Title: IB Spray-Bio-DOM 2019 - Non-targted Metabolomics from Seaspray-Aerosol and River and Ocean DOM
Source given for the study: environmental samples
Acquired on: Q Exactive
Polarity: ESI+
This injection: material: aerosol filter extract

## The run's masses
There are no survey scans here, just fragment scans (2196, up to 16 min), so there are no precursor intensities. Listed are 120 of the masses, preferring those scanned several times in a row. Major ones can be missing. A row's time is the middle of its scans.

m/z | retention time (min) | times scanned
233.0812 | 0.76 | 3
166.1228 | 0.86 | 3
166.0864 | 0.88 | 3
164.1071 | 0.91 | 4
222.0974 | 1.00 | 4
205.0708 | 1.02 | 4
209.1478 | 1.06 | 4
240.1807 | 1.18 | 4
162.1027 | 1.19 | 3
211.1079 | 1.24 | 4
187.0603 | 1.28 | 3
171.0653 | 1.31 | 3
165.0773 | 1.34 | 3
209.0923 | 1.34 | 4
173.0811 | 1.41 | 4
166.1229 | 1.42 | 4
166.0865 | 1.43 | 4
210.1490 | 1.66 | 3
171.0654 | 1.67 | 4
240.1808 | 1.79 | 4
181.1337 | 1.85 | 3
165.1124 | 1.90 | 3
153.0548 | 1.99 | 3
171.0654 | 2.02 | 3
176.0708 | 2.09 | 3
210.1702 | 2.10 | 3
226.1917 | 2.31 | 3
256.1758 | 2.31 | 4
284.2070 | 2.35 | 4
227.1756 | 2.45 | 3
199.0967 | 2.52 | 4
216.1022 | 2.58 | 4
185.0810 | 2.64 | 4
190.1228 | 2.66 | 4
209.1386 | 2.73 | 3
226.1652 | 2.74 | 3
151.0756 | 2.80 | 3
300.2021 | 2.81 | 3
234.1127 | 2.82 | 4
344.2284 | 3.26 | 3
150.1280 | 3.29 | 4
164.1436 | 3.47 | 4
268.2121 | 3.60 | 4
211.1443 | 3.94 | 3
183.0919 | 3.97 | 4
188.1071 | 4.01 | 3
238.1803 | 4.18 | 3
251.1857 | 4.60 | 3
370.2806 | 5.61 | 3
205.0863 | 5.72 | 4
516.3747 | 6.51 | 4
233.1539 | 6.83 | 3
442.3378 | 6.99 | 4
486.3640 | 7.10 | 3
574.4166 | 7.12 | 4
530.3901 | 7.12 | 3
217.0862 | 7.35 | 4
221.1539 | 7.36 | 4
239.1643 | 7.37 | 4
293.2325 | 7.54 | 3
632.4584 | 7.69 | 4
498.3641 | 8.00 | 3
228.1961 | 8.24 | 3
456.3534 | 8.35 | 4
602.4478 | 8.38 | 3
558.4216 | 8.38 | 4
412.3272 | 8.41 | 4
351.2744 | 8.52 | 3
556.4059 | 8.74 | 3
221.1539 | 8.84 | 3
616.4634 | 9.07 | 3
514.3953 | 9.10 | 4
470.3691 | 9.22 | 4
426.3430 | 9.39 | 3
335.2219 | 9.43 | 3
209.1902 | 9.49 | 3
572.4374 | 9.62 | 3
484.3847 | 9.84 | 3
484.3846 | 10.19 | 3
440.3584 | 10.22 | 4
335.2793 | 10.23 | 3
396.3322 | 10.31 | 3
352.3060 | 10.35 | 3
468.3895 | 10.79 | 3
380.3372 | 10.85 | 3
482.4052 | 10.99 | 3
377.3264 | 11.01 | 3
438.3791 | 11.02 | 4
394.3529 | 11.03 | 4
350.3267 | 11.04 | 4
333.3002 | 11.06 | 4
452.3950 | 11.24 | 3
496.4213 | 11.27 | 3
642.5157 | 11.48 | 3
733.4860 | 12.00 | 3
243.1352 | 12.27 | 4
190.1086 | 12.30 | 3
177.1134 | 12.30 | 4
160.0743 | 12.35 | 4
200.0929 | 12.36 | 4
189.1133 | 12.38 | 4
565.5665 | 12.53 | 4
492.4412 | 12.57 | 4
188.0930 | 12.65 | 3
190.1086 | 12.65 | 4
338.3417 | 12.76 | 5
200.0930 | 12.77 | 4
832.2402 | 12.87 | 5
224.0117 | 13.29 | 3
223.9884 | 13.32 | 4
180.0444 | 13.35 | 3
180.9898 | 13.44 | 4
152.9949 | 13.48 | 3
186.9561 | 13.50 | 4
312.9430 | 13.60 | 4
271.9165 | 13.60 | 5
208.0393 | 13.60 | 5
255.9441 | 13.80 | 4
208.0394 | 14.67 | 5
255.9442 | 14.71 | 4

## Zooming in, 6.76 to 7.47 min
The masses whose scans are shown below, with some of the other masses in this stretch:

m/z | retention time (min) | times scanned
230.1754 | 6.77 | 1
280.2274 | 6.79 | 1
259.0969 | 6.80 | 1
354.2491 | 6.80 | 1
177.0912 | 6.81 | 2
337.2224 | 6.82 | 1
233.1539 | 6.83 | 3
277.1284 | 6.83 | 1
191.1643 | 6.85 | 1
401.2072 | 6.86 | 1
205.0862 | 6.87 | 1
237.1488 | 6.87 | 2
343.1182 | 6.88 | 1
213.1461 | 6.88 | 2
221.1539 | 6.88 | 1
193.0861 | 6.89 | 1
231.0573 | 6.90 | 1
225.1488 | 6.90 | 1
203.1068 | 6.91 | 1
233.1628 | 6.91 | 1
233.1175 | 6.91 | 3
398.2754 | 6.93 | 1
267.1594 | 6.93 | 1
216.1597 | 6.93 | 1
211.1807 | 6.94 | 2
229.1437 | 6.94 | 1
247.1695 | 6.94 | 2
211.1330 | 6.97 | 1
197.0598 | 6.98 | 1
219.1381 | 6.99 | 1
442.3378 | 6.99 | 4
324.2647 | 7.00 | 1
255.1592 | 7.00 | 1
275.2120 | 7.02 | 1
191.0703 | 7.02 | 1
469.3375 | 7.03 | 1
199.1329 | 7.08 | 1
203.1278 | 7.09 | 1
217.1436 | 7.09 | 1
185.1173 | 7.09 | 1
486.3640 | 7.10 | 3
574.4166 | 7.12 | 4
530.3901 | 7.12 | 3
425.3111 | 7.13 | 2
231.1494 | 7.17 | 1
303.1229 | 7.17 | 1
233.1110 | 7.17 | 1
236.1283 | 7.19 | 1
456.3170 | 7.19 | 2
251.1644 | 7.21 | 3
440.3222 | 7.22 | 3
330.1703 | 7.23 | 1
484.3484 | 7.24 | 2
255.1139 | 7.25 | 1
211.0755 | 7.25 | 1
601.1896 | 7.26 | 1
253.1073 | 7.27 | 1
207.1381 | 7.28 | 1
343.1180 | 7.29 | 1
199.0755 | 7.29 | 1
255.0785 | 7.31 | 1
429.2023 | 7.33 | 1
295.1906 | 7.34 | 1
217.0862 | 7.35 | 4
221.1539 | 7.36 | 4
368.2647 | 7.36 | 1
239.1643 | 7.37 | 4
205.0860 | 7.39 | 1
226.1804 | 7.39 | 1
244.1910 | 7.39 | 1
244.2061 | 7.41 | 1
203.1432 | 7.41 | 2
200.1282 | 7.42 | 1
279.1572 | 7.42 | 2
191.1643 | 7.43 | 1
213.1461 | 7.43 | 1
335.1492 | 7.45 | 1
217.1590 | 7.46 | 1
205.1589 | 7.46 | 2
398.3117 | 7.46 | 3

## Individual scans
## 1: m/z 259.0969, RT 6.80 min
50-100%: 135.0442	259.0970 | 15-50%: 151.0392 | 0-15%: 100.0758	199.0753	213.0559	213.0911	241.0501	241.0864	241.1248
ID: C15H15O4+; most likely C15H14O4 as [M+H]+. No structure assigned.
Annotated peaks:
  135.0442 = C8H7O2+ loss of C7H8O2
  151.0392 = C8H7O3+ loss of C7H8O
  199.0753 = C13H11O2+ loss of C2H4O2
  213.0911 = C14H13O2+ loss of CH2O2
  241.0864 = C15H13O3+ loss of H2O
  259.0970 = C15H15O4+ (precursor)
Possible structures for C15H14O4 [M+H]+ (probability):
  Isorhapontigenin, COc1cc(C=Cc2cc(O)cc(O)c2)ccc1O (8%)
  Rhapontigenin, COc1ccc(C=Cc2cc(O)cc(O)c2)cc1O (5%)
  none of these (87%)

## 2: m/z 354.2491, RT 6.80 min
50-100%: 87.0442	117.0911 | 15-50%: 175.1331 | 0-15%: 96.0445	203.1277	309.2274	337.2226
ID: C16H36NO7+; most likely C16H32O7 as [M+NH4]+. No structure assigned.
Annotated peaks:
  87.0442 = C4H7O2+
  117.0911 = C6H13O2+
  175.1331 = C9H19O3+ loss of C7H17NO4
  309.2274 = C15H33O6+ loss of CH3NO
  337.2226 = C16H33O7+ loss of NH3
Possible structures for C16H32O7 [M+NH4]+ (probability):
  CC(O)COC(C)COC(C)COC(C)COC(C)COC=O (in silico) (8%)
  O=COCCCOCCCOCCCOCCCOCCCO (in silico) (6%)
  none of these (86%)

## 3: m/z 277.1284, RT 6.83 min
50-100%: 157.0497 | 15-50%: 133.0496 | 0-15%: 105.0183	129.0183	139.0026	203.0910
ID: C12H20O7, seen as [M+H]+. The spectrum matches Triethyl citrate, CCOC(=O)CC(O)(CC(=O)OCC)C(=O)OCC (MSI level 2). Compound class: Organic acids and derivatives / Carboxylic acids and derivatives.
Annotated peaks:
  105.0183 = C3H5O4+ loss of C9H16O3
  129.0183 = C5H5O4+ loss of C7H16O3
  133.0496 = C5H9O4+ loss of C7H12O3
  157.0497 = C7H9O4+ loss of C5H12O3
  203.0910 = C9H15O5+ loss of C3H6O2

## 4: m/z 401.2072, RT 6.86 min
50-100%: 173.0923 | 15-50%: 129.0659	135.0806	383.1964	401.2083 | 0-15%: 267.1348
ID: C22H29N2O5+; most likely C22H28N2O5 as [M+H]+. No structure assigned.
Annotated peaks:
  129.0659 = C5H9N2O2+
  135.0806 = C9H11O+
  173.0923 = C7H13N2O3+
  267.1348 = C13H19N2O4+ loss of C9H10O
  383.1964 = C22H27N2O4+ loss of H2O
  401.2083 = C22H29N2O5+ (precursor)

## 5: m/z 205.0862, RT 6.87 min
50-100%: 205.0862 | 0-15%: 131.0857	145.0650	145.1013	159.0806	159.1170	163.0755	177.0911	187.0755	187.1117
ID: Composition C12H13O3+; not identified further.
Annotated peaks:
  131.0857 = C10H11+ loss of C2H2O3
  145.0650 = C10H9O+ loss of C2H4O2
  159.0806 = C11H11O+ loss of CH2O2
  163.0755 = C10H11O2+ loss of C2H2O
  177.0911 = C11H13O2+ loss of CO
  187.0755 = C12H11O2+ loss of H2O
  205.0862 = C12H13O3+ (precursor)

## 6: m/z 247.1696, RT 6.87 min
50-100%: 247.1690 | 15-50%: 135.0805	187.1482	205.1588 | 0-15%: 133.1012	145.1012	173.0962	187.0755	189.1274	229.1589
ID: Composition C16H23O2+; not identified further.
Annotated peaks:
  133.1012 = C10H13+ loss of C6H10O2
  135.0805 = C9H11O+ loss of C7H12O
  145.1012 = C11H13+ loss of C5H10O2
  173.0962 = C12H13O+ loss of C4H10O
  187.1482 = C14H19+ loss of C2H4O2
  189.1274 = C13H17O+ loss of C3H6O
  205.1588 = C14H21O+ loss of C2H2O
  229.1589 = C16H21O+ loss of H2O
  247.1690 = C16H23O2+ (precursor)

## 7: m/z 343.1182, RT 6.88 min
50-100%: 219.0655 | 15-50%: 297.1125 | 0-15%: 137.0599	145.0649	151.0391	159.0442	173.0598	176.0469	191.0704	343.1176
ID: Composition C19H19O6+; not identified further.
Annotated peaks:
  137.0599 = C8H9O2+
  145.0649 = C10H9O+ loss of C9H10O5
  151.0391 = C8H7O3+ loss of C11H12O3
  159.0442 = C10H7O2+ loss of C9H12O4
  173.0598 = C11H9O2+ loss of C8H10O4
  191.0704 = C11H11O3+ loss of C8H8O3
  219.0655 = C12H11O4+ loss of C7H8O2
  297.1125 = C18H17O4+ loss of CH2O2
  343.1176 = C19H19O6+ (precursor)

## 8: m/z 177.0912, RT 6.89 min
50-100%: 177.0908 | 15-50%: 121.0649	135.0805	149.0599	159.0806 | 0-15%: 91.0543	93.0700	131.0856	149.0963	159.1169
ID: Composition C11H13O2+; not identified further.
Annotated peaks:
  91.0543 = C7H7+ loss of C4H6O2
  93.0700 = C7H9+ loss of C4H4O2
  121.0649 = C8H9O+ loss of C3H4O
  131.0856 = C10H11+ loss of CH2O2
  135.0805 = C9H11O+ loss of C2H2O
  149.0599 = C9H9O2+ loss of C2H4
  149.0963 = C10H13O+ loss of CO
  159.0806 = C11H11O+ loss of H2O
  177.0908 = C11H13O2+ (precursor)

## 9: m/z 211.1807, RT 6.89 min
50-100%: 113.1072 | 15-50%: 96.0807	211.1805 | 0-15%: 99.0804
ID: Composition C12H23N2O+; not identified further.
Annotated peaks:
  96.0807 = C6H10N+ loss of C6H13NO
  99.0804 = C6H11O+ loss of C6H12N2
  113.1072 = C6H13N2+ loss of C6H10O
  211.1805 = C12H23N2O+ (precursor)

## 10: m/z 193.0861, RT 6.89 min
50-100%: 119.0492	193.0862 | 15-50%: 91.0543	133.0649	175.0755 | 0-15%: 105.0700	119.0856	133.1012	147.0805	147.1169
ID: Composition C11H13O3+; not identified further.
Annotated peaks:
  91.0543 = C7H7+ loss of C4H6O3
  105.0700 = C8H9+ loss of C3H4O3
  119.0492 = C8H7O+ loss of C3H6O2
  119.0856 = C9H11+ loss of C2H2O3
  133.0649 = C9H9O+ loss of C2H4O2
  147.0805 = C10H11O+ loss of CH2O2
  175.0755 = C11H11O2+ loss of H2O
  193.0862 = C11H13O3+ (precursor)

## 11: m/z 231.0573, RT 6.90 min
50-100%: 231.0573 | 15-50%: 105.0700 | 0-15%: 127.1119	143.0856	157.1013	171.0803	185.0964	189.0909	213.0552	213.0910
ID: Small ions: 143.0856 C11H11+, 105.0700 C8H9+.

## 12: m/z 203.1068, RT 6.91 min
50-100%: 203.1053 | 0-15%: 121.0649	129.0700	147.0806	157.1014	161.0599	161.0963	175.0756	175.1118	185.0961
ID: Composition C13H15O2+; not identified further.
Annotated peaks:
  121.0649 = C8H9O+ loss of C5H6O
  129.0700 = C10H9+ loss of C3H6O2
  147.0806 = C10H11O+ loss of C3H4O
  157.1014 = C12H13+ loss of CH2O2
  161.0599 = C10H9O2+ loss of C3H6
  161.0963 = C11H13O+ loss of C2H2O
  175.0756 = C11H11O2+ loss of C2H4
  175.1118 = C12H15O+ loss of CO
  185.0961 = C13H13O+ loss of H2O
  203.1053 = C13H15O2+ (precursor)

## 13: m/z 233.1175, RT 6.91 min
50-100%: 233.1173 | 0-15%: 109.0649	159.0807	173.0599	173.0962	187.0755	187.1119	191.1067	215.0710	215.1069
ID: Composition C14H17O3+; not identified further.
Annotated peaks:
  109.0649 = C7H9O+ loss of C7H8O2
  159.0807 = C11H11O+ loss of C3H6O2
  173.0599 = C11H9O2+ loss of C3H8O
  173.0962 = C12H13O+ loss of C2H4O2
  187.0755 = C12H11O2+ loss of C2H6O
  187.1119 = C13H15O+ loss of CH2O2
  191.1067 = C12H15O2+ loss of C2H2O
  215.1069 = C14H15O2+ loss of H2O
  233.1173 = C14H17O3+ (precursor)

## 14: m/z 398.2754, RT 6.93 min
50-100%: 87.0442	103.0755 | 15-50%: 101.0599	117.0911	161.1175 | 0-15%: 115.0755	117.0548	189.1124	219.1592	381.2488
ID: C18H40NO8+; most likely C18H36O8 as [M+NH4]+. No structure assigned.
Annotated peaks:
  87.0442 = C4H7O2+
  101.0599 = C5H9O2+
  103.0755 = C5H11O2+
  115.0755 = C6H11O2+
  117.0548 = C5H9O3+
  117.0911 = C6H13O2+
  161.1175 = C8H17O3+
  189.1124 = C9H17O4+
  219.1592 = C11H23O4+ loss of C7H17NO4
  381.2488 = C18H37O8+ loss of NH3

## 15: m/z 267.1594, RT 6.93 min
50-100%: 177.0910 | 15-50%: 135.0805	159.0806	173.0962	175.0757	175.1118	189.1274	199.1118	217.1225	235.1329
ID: Composition C15H23O4+; not identified further.
Annotated peaks:
  135.0805 = C9H11O+ loss of C6H12O3
  173.0962 = C12H13O+
  175.1118 = C12H15O+ loss of C3H8O3
  177.0910 = C11H13O2+ loss of C4H10O2
  189.1274 = C13H17O+ loss of C2H6O3
  199.1118 = C14H15O+
  217.1225 = C14H17O2+
  235.1329 = C14H19O3+ loss of CH4O

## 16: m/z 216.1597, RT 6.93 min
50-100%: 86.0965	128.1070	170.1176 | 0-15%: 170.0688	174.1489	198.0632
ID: Ethyl 3-(N-butylacetamido)propionate, CCCCN(CCC(=O)OCC)C(C)=O; C11H21NO3, [M+H]+. No standard was run. Likely class: Carboxylic acids and derivatives.
Annotated peaks:
  86.0965 = C5H12N+ loss of C6H10O3
  128.1070 = C7H14NO+ loss of C4H8O2
  170.1176 = C9H16NO2+ loss of C2H6O
  174.1489 = C9H20NO2+ loss of C2H2O
Possible structures for C11H21NO3 [M+H]+ (probability):
  Ethyl 3-(N-butylacetamido)propionate, CCCCN(CCC(=O)OCC)C(C)=O (96%)
  none of these (4%)

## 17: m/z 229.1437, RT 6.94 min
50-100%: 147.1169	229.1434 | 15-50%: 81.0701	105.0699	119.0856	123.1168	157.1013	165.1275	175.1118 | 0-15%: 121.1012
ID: C12H20O4, [M+H]+: FA 12:2;O2 or an isomer (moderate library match).
Annotated peaks:
  81.0701 = C6H9+ loss of C6H12O4
  105.0699 = C8H9+
  119.0856 = C9H11+
  121.1012 = C9H13+ loss of C3H8O4
  123.1168 = C9H15+ loss of C3H6O4
  147.1169 = C11H15+
  157.1013 = C12H13+
  165.1275 = C11H17O+ loss of CH2O2 + H2O
  175.1118 = C12H15O+ loss of 3 H2O
  229.1434 = C12H21O4+ (precursor)

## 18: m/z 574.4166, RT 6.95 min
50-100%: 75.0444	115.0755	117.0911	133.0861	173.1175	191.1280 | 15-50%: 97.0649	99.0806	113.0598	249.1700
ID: C27H60NO11+; most likely C27H56O11 as [M+NH4]+. No structure assigned.
Annotated peaks:
  75.0444 = C3H7O2+
  97.0649 = C6H9O+
  99.0806 = C6H11O+
  113.0598 = C6H9O2+
  115.0755 = C6H11O2+
  117.0911 = C6H13O2+
  133.0861 = C6H13O3+
  173.1175 = C9H17O3+
  191.1280 = C9H19O4+
  249.1700 = C12H25O5+

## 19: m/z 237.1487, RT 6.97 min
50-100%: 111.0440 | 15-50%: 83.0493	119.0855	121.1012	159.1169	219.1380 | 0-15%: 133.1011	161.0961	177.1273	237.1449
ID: C14H21O3+; most likely C14H20O3 as [M+H]+. No structure assigned.
Annotated peaks:
  83.0493 = C5H7O+ loss of C9H14O2
  111.0440 = C6H7O2+ loss of C8H14O
  119.0855 = C9H11+ loss of C5H10O3
  121.1012 = C9H13+ loss of C5H8O3
  133.1011 = C10H13+ loss of C4H8O3
  159.1169 = C12H15+ loss of C2H6O3
  161.0961 = C11H13O+ loss of C3H8O2
  177.1273 = C12H17O+ loss of C2H4O2
  219.1380 = C14H19O2+ loss of H2O

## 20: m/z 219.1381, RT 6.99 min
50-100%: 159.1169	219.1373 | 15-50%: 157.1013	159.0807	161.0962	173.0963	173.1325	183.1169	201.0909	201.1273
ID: Composition C14H19O2+; not identified further.
Annotated peaks:
  157.1013 = C12H13+ loss of C2H6O2
  159.0807 = C11H11O+ loss of C3H8O
  159.1169 = C12H15+ loss of C2H4O2
  161.0962 = C11H13O+ loss of C3H6O
  173.0963 = C12H13O+ loss of C2H6O
  173.1325 = C13H17+ loss of CH2O2
  183.1169 = C14H15+ loss of 2 H2O
  201.1273 = C14H17O+ loss of H2O
  219.1373 = C14H19O2+ (precursor)

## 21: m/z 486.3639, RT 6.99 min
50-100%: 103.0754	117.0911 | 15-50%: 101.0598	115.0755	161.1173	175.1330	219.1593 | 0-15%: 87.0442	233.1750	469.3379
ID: C23H52NO9+; most likely C23H48O9 as [M+NH4]+. No structure assigned.
Annotated peaks:
  87.0442 = C4H7O2+
  101.0598 = C5H9O2+
  103.0754 = C5H11O2+
  115.0755 = C6H11O2+
  117.0911 = C6H13O2+
  161.1173 = C8H17O3+
  175.1330 = C9H19O3+
  219.1593 = C11H23O4+
  233.1750 = C12H25O4+
  469.3379 = C23H49O9+ loss of NH3

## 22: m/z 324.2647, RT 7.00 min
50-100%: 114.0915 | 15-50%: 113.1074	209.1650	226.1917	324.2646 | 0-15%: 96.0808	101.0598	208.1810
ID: C18H34N3O2+; most likely C18H33N3O2 as [M+H]+. No structure assigned.
Annotated peaks:
  96.0808 = C6H10N+
  101.0598 = C5H9O2+
  113.1074 = C6H13N2+
  114.0915 = C6H12NO+
  208.1810 = C12H22N3+ loss of C6H12O2
  209.1650 = C12H21N2O+ loss of C6H13NO
  226.1917 = C12H24N3O+ loss of C6H10O
  324.2646 = C18H34N3O2+ (precursor)
Possible structures for C18H33N3O2 [M+H]+ (probability):
  CCCCCC(=O)NCCCCCC(=O)NCCCCCC#N (in silico) (10%)
  none of these (90%)

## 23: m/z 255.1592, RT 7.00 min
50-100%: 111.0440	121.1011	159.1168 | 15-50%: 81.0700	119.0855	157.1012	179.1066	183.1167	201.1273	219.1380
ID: C14H23O4+; most likely C14H22O4 as [M+H]+. No structure assigned.
Annotated peaks:
  81.0700 = C6H9+ loss of C8H14O4
  111.0440 = C6H7O2+ loss of C8H16O2
  119.0855 = C9H11+ loss of C5H12O4
  121.1011 = C9H13+ loss of C5H10O4
  157.1012 = C12H13+
  159.1168 = C12H15+
  179.1066 = C11H15O2+ loss of C3H8O2
  183.1167 = C14H15+
  201.1273 = C14H17O+ loss of 3 H2O
  219.1380 = C14H19O2+ loss of 2 H2O

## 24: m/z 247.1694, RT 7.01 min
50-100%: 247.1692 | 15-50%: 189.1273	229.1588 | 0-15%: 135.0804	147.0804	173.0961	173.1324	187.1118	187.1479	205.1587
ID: Composition C16H23O2+; not identified further.
Annotated peaks:
  135.0804 = C9H11O+ loss of C7H12O
  147.0804 = C10H11O+ loss of C6H12O
  173.0961 = C12H13O+ loss of C4H10O
  173.1324 = C13H17+ loss of C3H6O2
  187.1118 = C13H15O+ loss of C3H8O
  187.1479 = C14H19+ loss of C2H4O2
  189.1273 = C13H17O+ loss of C3H6O
  205.1587 = C14H21O+ loss of C2H2O
  229.1588 = C16H21O+ loss of H2O
  247.1692 = C16H23O2+ (precursor)

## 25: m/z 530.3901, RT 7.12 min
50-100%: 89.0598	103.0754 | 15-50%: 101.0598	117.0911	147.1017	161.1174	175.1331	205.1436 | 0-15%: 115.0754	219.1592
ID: C25H56NO10+; most likely C25H52O10 as [M+NH4]+. No structure assigned. Likely class: Organooxygen compounds.
Annotated peaks:
  89.0598 = C4H9O2+
  101.0598 = C5H9O2+
  103.0754 = C5H11O2+
  115.0754 = C6H11O2+
  117.0911 = C6H13O2+
  147.1017 = C7H15O3+
  161.1174 = C8H17O3+
  175.1331 = C9H19O3+
  205.1436 = C10H21O4+
  219.1592 = C11H23O4+

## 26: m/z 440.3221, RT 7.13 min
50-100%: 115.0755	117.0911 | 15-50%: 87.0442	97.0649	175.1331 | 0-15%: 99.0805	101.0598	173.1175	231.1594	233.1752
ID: C21H46NO8+; most likely C21H42O8 as [M+NH4]+. No structure assigned. Likely class: Organooxygen compounds.
Annotated peaks:
  87.0442 = C4H7O2+
  97.0649 = C6H9O+
  99.0805 = C6H11O+
  101.0598 = C5H9O2+
  115.0755 = C6H11O2+
  117.0911 = C6H13O2+
  173.1175 = C9H17O3+
  175.1331 = C9H19O3+
  231.1594 = C12H23O4+
  233.1752 = C12H25O4+
Possible structures for C21H42O8 [M+NH4]+ (probability):
  CC(O)COC(C)COC(C)COC(C)COC(C)COC(C)COCC1CO1 (in silico) (13%)
  none of these (87%)

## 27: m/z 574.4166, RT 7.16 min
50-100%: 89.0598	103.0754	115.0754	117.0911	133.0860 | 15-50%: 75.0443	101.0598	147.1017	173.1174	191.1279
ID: C27H60NO11+; most likely C27H56O11 as [M+NH4]+. No structure assigned.
Annotated peaks:
  75.0443 = C3H7O2+
  89.0598 = C4H9O2+
  101.0598 = C5H9O2+
  103.0754 = C5H11O2+
  115.0754 = C6H11O2+
  117.0911 = C6H13O2+
  133.0860 = C6H13O3+
  147.1017 = C7H15O3+
  173.1174 = C9H17O3+
  191.1279 = C9H19O4+

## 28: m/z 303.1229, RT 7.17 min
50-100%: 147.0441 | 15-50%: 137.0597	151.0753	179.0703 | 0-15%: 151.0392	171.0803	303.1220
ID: [M+H]+ of C17H18O5; a weak lead is 1,2-bis(4-hydroxy-3-methoxyphenyl)propan-1-one, COc1cc(C(=O)C(C)c2ccc(O)c(OC)c2)ccc1O or something close to it.
Annotated peaks:
  137.0597 = C8H9O2+ loss of C9H10O3
  147.0441 = C9H7O2+ loss of C8H12O3
  151.0392 = C8H7O3+ loss of C9H12O2
  151.0753 = C9H11O2+ loss of C8H8O3
  179.0703 = C10H11O3+ loss of C7H8O2
  303.1220 = C17H19O5+ (precursor)
Possible structures for C17H18O5 [M+H]+ (probability):
  1,2-bis(4-hydroxy-3-methoxyphenyl)propan-1-one, COc1cc(C(=O)C(C)c2ccc(O)c(OC)c2)ccc1O (35%)
  2-methoxy-5-[1-(6-methoxy-1,3-benzodioxol-5-yl)ethyl]phenol, COc1ccc(C(C)c2cc3c(cc2OC)OCO3)cc1O (5%)
  none of these (60%)

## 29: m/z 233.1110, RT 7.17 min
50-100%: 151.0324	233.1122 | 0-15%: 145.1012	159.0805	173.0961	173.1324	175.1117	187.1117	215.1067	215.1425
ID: [M+H]+ of C13H16N2S; a weak lead is N-Cyclohexyl-1,3-benzothiazol-2-amine, c1ccc2sc(NC3CCCCC3)nc2c1 or something close to it. A better scan would help confirm this.
Annotated peaks:
  145.1012 = C11H13+ loss of C2H4N2S
  151.0324 = C7H7N2S+ loss of C6H10
  173.1324 = C13H17+ loss of N2S
  233.1122 = C13H17N2S+ (precursor)

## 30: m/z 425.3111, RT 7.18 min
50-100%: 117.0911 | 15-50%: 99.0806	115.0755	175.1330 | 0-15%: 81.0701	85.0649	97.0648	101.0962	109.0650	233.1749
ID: [M+H]+ of C21H44O8; probably PPG (7), CC(O)COC(C)COC(C)COC(C)COC(C)COC(C)COC(C)CO or a near isomer. Likely class: Organooxygen compounds.
Annotated peaks:
  81.0701 = C6H9+
  85.0649 = C5H9O+
  97.0648 = C6H9O+
  99.0806 = C6H11O+
  101.0962 = C6H13O+
  109.0650 = C7H9O+
  115.0755 = C6H11O2+
  117.0911 = C6H13O2+
  175.1330 = C9H19O3+
  233.1749 = C12H25O4+ loss of C9H20O4
Possible structures for C21H44O8 [M+H]+ (probability):
  PPG (7), CC(O)COC(C)COC(C)COC(C)COC(C)COC(C)COC(C)CO (30%)
  CC(O)COCC(C)OCC(C)OCC(C)OCC(C)OCC(C)OCC(C)O (5%)
  OCCCOCCCOCCCOCCCOCCCOCCCOCCCO (4%)
  none of these (61%)

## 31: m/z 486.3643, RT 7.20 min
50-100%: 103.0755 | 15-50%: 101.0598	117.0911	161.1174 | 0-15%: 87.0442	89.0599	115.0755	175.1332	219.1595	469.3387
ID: C23H52NO9+; most likely C23H48O9 as [M+NH4]+. No structure assigned.
Annotated peaks:
  87.0442 = C4H7O2+
  89.0599 = C4H9O2+
  101.0598 = C5H9O2+
  103.0755 = C5H11O2+
  115.0755 = C6H11O2+
  117.0911 = C6H13O2+
  161.1174 = C8H17O3+
  175.1332 = C9H19O3+
  219.1595 = C11H23O4+
  469.3387 = C23H49O9+ loss of NH3

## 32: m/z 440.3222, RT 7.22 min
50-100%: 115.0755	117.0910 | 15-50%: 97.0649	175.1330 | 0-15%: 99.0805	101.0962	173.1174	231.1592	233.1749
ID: C21H46NO8+; most likely C21H42O8 as [M+NH4]+. No structure assigned. Likely class: Organooxygen compounds.
Annotated peaks:
  97.0649 = C6H9O+
  115.0755 = C6H11O2+
  117.0910 = C6H13O2+
  173.1174 = C9H17O3+
  175.1330 = C9H19O3+
  231.1592 = C12H23O4+
  233.1749 = C12H25O4+
Possible structures for C21H42O8 [M+NH4]+ (probability):
  CC(O)COC(C)COC(C)COC(C)COC(C)COC(C)COCC1CO1 (in silico) (13%)
  none of these (87%)

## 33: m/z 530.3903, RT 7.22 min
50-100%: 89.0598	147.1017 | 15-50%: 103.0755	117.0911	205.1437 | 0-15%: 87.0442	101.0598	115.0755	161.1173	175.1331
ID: C25H56NO10+; most likely C25H52O10 as [M+NH4]+. No structure assigned. Likely class: Organooxygen compounds.
Annotated peaks:
  87.0442 = C4H7O2+
  89.0598 = C4H9O2+
  101.0598 = C5H9O2+
  103.0755 = C5H11O2+
  115.0755 = C6H11O2+
  117.0911 = C6H13O2+
  147.1017 = C7H15O3+
  161.1173 = C8H17O3+
  175.1331 = C9H19O3+
  205.1437 = C10H21O4+

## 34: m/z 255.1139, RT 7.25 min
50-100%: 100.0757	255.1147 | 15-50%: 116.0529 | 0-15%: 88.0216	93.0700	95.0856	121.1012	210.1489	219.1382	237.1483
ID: Small ions: 121.1012 C9H13+, 100.0757 C5H10NO+, 95.0856 C7H11+, 93.0700 C7H9+.

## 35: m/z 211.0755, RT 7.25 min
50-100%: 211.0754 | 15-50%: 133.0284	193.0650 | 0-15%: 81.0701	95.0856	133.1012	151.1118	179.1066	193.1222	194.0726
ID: Composition C14H11O2+; not identified further.

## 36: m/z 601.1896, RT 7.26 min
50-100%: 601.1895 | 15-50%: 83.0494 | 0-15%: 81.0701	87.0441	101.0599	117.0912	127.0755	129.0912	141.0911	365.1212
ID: Tentative composition C28H34NaO13+.
Annotated peaks:
  81.0701 = C6H9+
  83.0494 = C5H7O+
  87.0441 = C4H7O2+
  101.0599 = C5H9O2+
  117.0912 = C6H13O2+
  127.0755 = C7H11O2+
  129.0912 = C7H13O2+
  141.0911 = C8H13O2+
  365.1212 = C16H22NaO8+
  601.1895 = C28H34NaO13+ (precursor)

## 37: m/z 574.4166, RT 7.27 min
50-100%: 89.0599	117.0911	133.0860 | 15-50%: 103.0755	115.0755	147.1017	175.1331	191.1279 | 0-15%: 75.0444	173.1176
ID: C27H60NO11+; most likely C27H56O11 as [M+NH4]+. No structure assigned.
Annotated peaks:
  75.0444 = C3H7O2+
  89.0599 = C4H9O2+
  103.0755 = C5H11O2+
  115.0755 = C6H11O2+
  117.0911 = C6H13O2+
  133.0860 = C6H13O3+
  147.1017 = C7H15O3+
  173.1176 = C9H17O3+
  175.1331 = C9H19O3+
  191.1279 = C9H19O4+
Possible structures for C27H56O11 [M+NH4]+ (probability):
  CC(CO)OCC(C)OCC(C)OCC(C)OCC(C)OCC(C)OCC(C)OCCOCCOCCO (in silico) (10%)
  none of these (90%)

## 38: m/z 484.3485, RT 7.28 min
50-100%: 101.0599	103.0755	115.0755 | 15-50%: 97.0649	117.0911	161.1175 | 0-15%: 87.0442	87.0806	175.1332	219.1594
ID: C23H50NO9+; most likely C23H46O9 as [M+NH4]+. No structure assigned.
Annotated peaks:
  87.0442 = C4H7O2+
  87.0806 = C5H11O+
  97.0649 = C6H9O+
  101.0599 = C5H9O2+
  103.0755 = C5H11O2+
  115.0755 = C6H11O2+
  117.0911 = C6H13O2+
  161.1175 = C8H17O3+
  175.1332 = C9H19O3+
  219.1594 = C11H23O4+

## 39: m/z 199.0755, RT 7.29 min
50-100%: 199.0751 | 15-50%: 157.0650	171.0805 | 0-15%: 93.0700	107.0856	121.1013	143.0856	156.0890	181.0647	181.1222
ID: Composition C13H11O2+; not identified further.

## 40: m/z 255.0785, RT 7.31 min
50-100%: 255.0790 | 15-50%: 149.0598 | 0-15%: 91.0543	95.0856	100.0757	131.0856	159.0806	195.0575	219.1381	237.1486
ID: Mass differences fit C2H4O2 to 195.0575. Small ions: 131.0856 C10H11+, 100.0757 C5H10NO+, 95.0856 C7H11+, 91.0543 C7H7+. Often a marker: 91.0543 (benzyl or tropylium); isomers are possible.

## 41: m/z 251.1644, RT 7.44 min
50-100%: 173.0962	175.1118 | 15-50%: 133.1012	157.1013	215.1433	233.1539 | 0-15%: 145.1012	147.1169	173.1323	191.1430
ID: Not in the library, but it fragments like parthenolide (C=C1C(=O)OC2C1CCC(C)=CCCC1(C)OC21) offset by +2.0157 = +H2. That gives C15H22O3 ([M+H]+). The link is tentative.
Annotated peaks:
  133.1012 = C10H13+ loss of C5H10O3
  145.1012 = C11H13+ loss of C4H10O3
  147.1169 = C11H15+ loss of C4H8O3
  157.1013 = C12H13+
  173.0962 = C12H13O+
  173.1323 = C13H17+ loss of C2H6O3
  175.1118 = C12H15O+ loss of C3H8O2
  191.1430 = C13H19O+ loss of C2H4O2
  215.1433 = C15H19O+ loss of 2 H2O
  233.1539 = C15H21O2+ loss of H2O

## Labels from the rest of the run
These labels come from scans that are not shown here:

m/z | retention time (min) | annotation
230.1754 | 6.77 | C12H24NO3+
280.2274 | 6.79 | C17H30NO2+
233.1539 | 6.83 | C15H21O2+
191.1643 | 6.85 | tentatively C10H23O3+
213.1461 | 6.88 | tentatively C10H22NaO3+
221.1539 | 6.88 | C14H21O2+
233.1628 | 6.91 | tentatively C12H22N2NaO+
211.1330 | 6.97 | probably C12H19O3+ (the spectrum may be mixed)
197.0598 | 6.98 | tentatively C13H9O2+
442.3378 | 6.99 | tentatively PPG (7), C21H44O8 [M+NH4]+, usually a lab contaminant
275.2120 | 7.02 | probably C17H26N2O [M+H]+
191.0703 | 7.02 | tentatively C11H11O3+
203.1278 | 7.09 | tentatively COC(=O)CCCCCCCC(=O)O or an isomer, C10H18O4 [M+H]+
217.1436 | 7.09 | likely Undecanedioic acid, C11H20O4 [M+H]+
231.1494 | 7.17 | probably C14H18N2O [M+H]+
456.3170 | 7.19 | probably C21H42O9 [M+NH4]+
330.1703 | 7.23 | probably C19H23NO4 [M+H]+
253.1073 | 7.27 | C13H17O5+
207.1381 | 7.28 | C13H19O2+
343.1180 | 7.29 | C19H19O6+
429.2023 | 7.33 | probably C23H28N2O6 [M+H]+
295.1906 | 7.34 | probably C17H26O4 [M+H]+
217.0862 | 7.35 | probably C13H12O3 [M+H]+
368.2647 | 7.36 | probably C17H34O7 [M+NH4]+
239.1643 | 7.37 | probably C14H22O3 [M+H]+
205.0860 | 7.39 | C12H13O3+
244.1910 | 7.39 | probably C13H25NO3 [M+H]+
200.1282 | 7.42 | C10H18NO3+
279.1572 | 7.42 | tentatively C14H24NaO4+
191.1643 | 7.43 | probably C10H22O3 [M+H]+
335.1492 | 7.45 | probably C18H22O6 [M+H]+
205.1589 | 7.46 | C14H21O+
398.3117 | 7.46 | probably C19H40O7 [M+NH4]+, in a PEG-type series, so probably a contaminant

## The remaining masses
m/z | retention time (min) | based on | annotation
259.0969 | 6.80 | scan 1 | probably C15H14O4 [M+H]+
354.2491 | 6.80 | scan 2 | probably C16H32O7 [M+NH4]+
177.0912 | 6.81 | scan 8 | C11H13O2+
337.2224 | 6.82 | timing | probably [M+H]+ of the molecule that gives 354.2491 (C16H32O7)
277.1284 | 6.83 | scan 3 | putatively Triethyl citrate, C12H20O7 [M+H]+, usually a lab contaminant
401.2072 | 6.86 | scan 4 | probably C22H28N2O5 [M+H]+
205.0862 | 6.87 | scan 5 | C12H13O3+
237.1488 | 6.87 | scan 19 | probably C14H20O3 [M+H]+
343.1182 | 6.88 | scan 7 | C19H19O6+
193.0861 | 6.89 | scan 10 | C11H13O3+
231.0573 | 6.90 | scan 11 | no label
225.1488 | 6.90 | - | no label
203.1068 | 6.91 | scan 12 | C13H15O2+
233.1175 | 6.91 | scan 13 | C14H17O3+
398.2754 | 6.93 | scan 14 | probably C18H36O8 [M+NH4]+
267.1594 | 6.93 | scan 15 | C15H23O4+
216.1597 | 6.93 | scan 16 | Ethyl 3-(N-butylacetamido)propionate, C11H21NO3 [M+H]+
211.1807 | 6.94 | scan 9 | C12H23N2O+
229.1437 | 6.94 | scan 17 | tentatively FA 12:2;O2 or an isomer, C12H20O4 [M+H]+
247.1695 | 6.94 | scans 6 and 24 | C16H23O2+
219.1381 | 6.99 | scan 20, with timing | probably [M+H-2H2O]+ of the molecule that gives 255.1592 (C14H22O4)
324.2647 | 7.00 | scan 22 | probably C18H33N3O2 [M+H]+
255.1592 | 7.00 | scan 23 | probably C14H22O4 [M+H]+
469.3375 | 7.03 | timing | probably [M+H]+ of the molecule that gives 486.3640 (C23H48O9), in a PEG-type series, so probably a contaminant
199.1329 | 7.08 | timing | probably [M+H-H2O]+ of the molecule that gives 217.1436 (likely Undecanedioic acid)
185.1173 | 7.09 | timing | probably [M+H-H2O]+ of the molecule that gives 203.1278 (tentatively COC(=O)CCCCCCCC(=O)O or an isomer)
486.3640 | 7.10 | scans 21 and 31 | probably C23H48O9 [M+NH4]+, in a PEG-type series, so probably a contaminant
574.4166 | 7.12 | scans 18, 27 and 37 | probably C27H56O11 [M+NH4]+, in a PEG-type series, so probably a contaminant
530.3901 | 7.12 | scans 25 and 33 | probably C25H52O10 [M+NH4]+, in a PEG-type series, so probably a contaminant
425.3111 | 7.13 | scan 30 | likely PPG (7) or an isomer, C21H44O8 [M+H]+, usually a lab contaminant
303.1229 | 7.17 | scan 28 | tentatively 1,2-bis(4-hydroxy-3-methoxyphenyl)propan-1-one or an isomer, C17H18O5 [M+H]+
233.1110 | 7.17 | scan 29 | tentatively N-Cyclohexyl-1,3-benzothiazol-2-amine or an isomer, C13H16N2S [M+H]+, usually a lab contaminant
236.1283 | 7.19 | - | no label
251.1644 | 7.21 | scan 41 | probably C15H22O3 [M+H]+
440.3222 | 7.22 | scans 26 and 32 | probably C21H42O8 [M+NH4]+
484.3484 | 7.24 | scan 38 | probably C23H46O9 [M+NH4]+
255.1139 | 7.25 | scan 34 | no label
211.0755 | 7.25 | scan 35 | probably C14H11O2+
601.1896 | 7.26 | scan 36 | tentatively C28H34NaO13+
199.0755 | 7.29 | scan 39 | probably C13H11O2+
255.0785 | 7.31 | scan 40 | no label
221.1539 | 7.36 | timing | probably [M+H-H2O]+ of the molecule that gives 239.1643 (C14H22O3)
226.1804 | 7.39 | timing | probably [M+H-H2O]+ of the molecule that gives 244.1910 (C13H25NO3)
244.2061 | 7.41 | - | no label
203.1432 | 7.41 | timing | probably [M+H-2H2O]+ of the molecule that gives 239.1643 (C14H22O3)
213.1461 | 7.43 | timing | probably [M+Na]+ of the molecule that gives 191.1643 (C10H22O3)
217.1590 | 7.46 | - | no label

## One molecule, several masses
- At 6.80 min, 2 masses probably come from one molecule, C16H32O7: 354.2491 [M+NH4]+ and 337.2224 [M+H]+.
- At 7.00 min, 2 masses probably come from one molecule, C14H22O4: 255.1592 [M+H]+ and 219.1381 [M+H-2H2O]+.
- At 7.09 min, 2 masses probably come from one molecule, tentatively COC(=O)CCCCCCCC(=O)O or an isomer (C10H18O4): 203.1278 [M+H]+ and 185.1173 [M+H-H2O]+.
- At 7.09 min, 2 masses probably come from one molecule, likely Undecanedioic acid (C11H20O4): 217.1436 [M+H]+ and 199.1329 [M+H-H2O]+.
- At 7.10 min, 2 masses probably come from one molecule, C23H48O9, in a PEG-type series, so probably a contaminant: 486.3640 [M+NH4]+ and 469.3375 [M+H]+.
- At 7.37 min, 3 masses probably come from one molecule, C14H22O3: 239.1643 [M+H]+, 221.1539 [M+H-H2O]+ and 203.1432 [M+H-2H2O]+.
- At 7.39 min, 2 masses probably come from one molecule, C13H25NO3: 244.1910 [M+H]+ and 226.1804 [M+H-H2O]+.
- At 7.43 min, 2 masses probably come from one molecule, C10H22O3: 191.1643 [M+H]+ and 213.1461 [M+Na]+.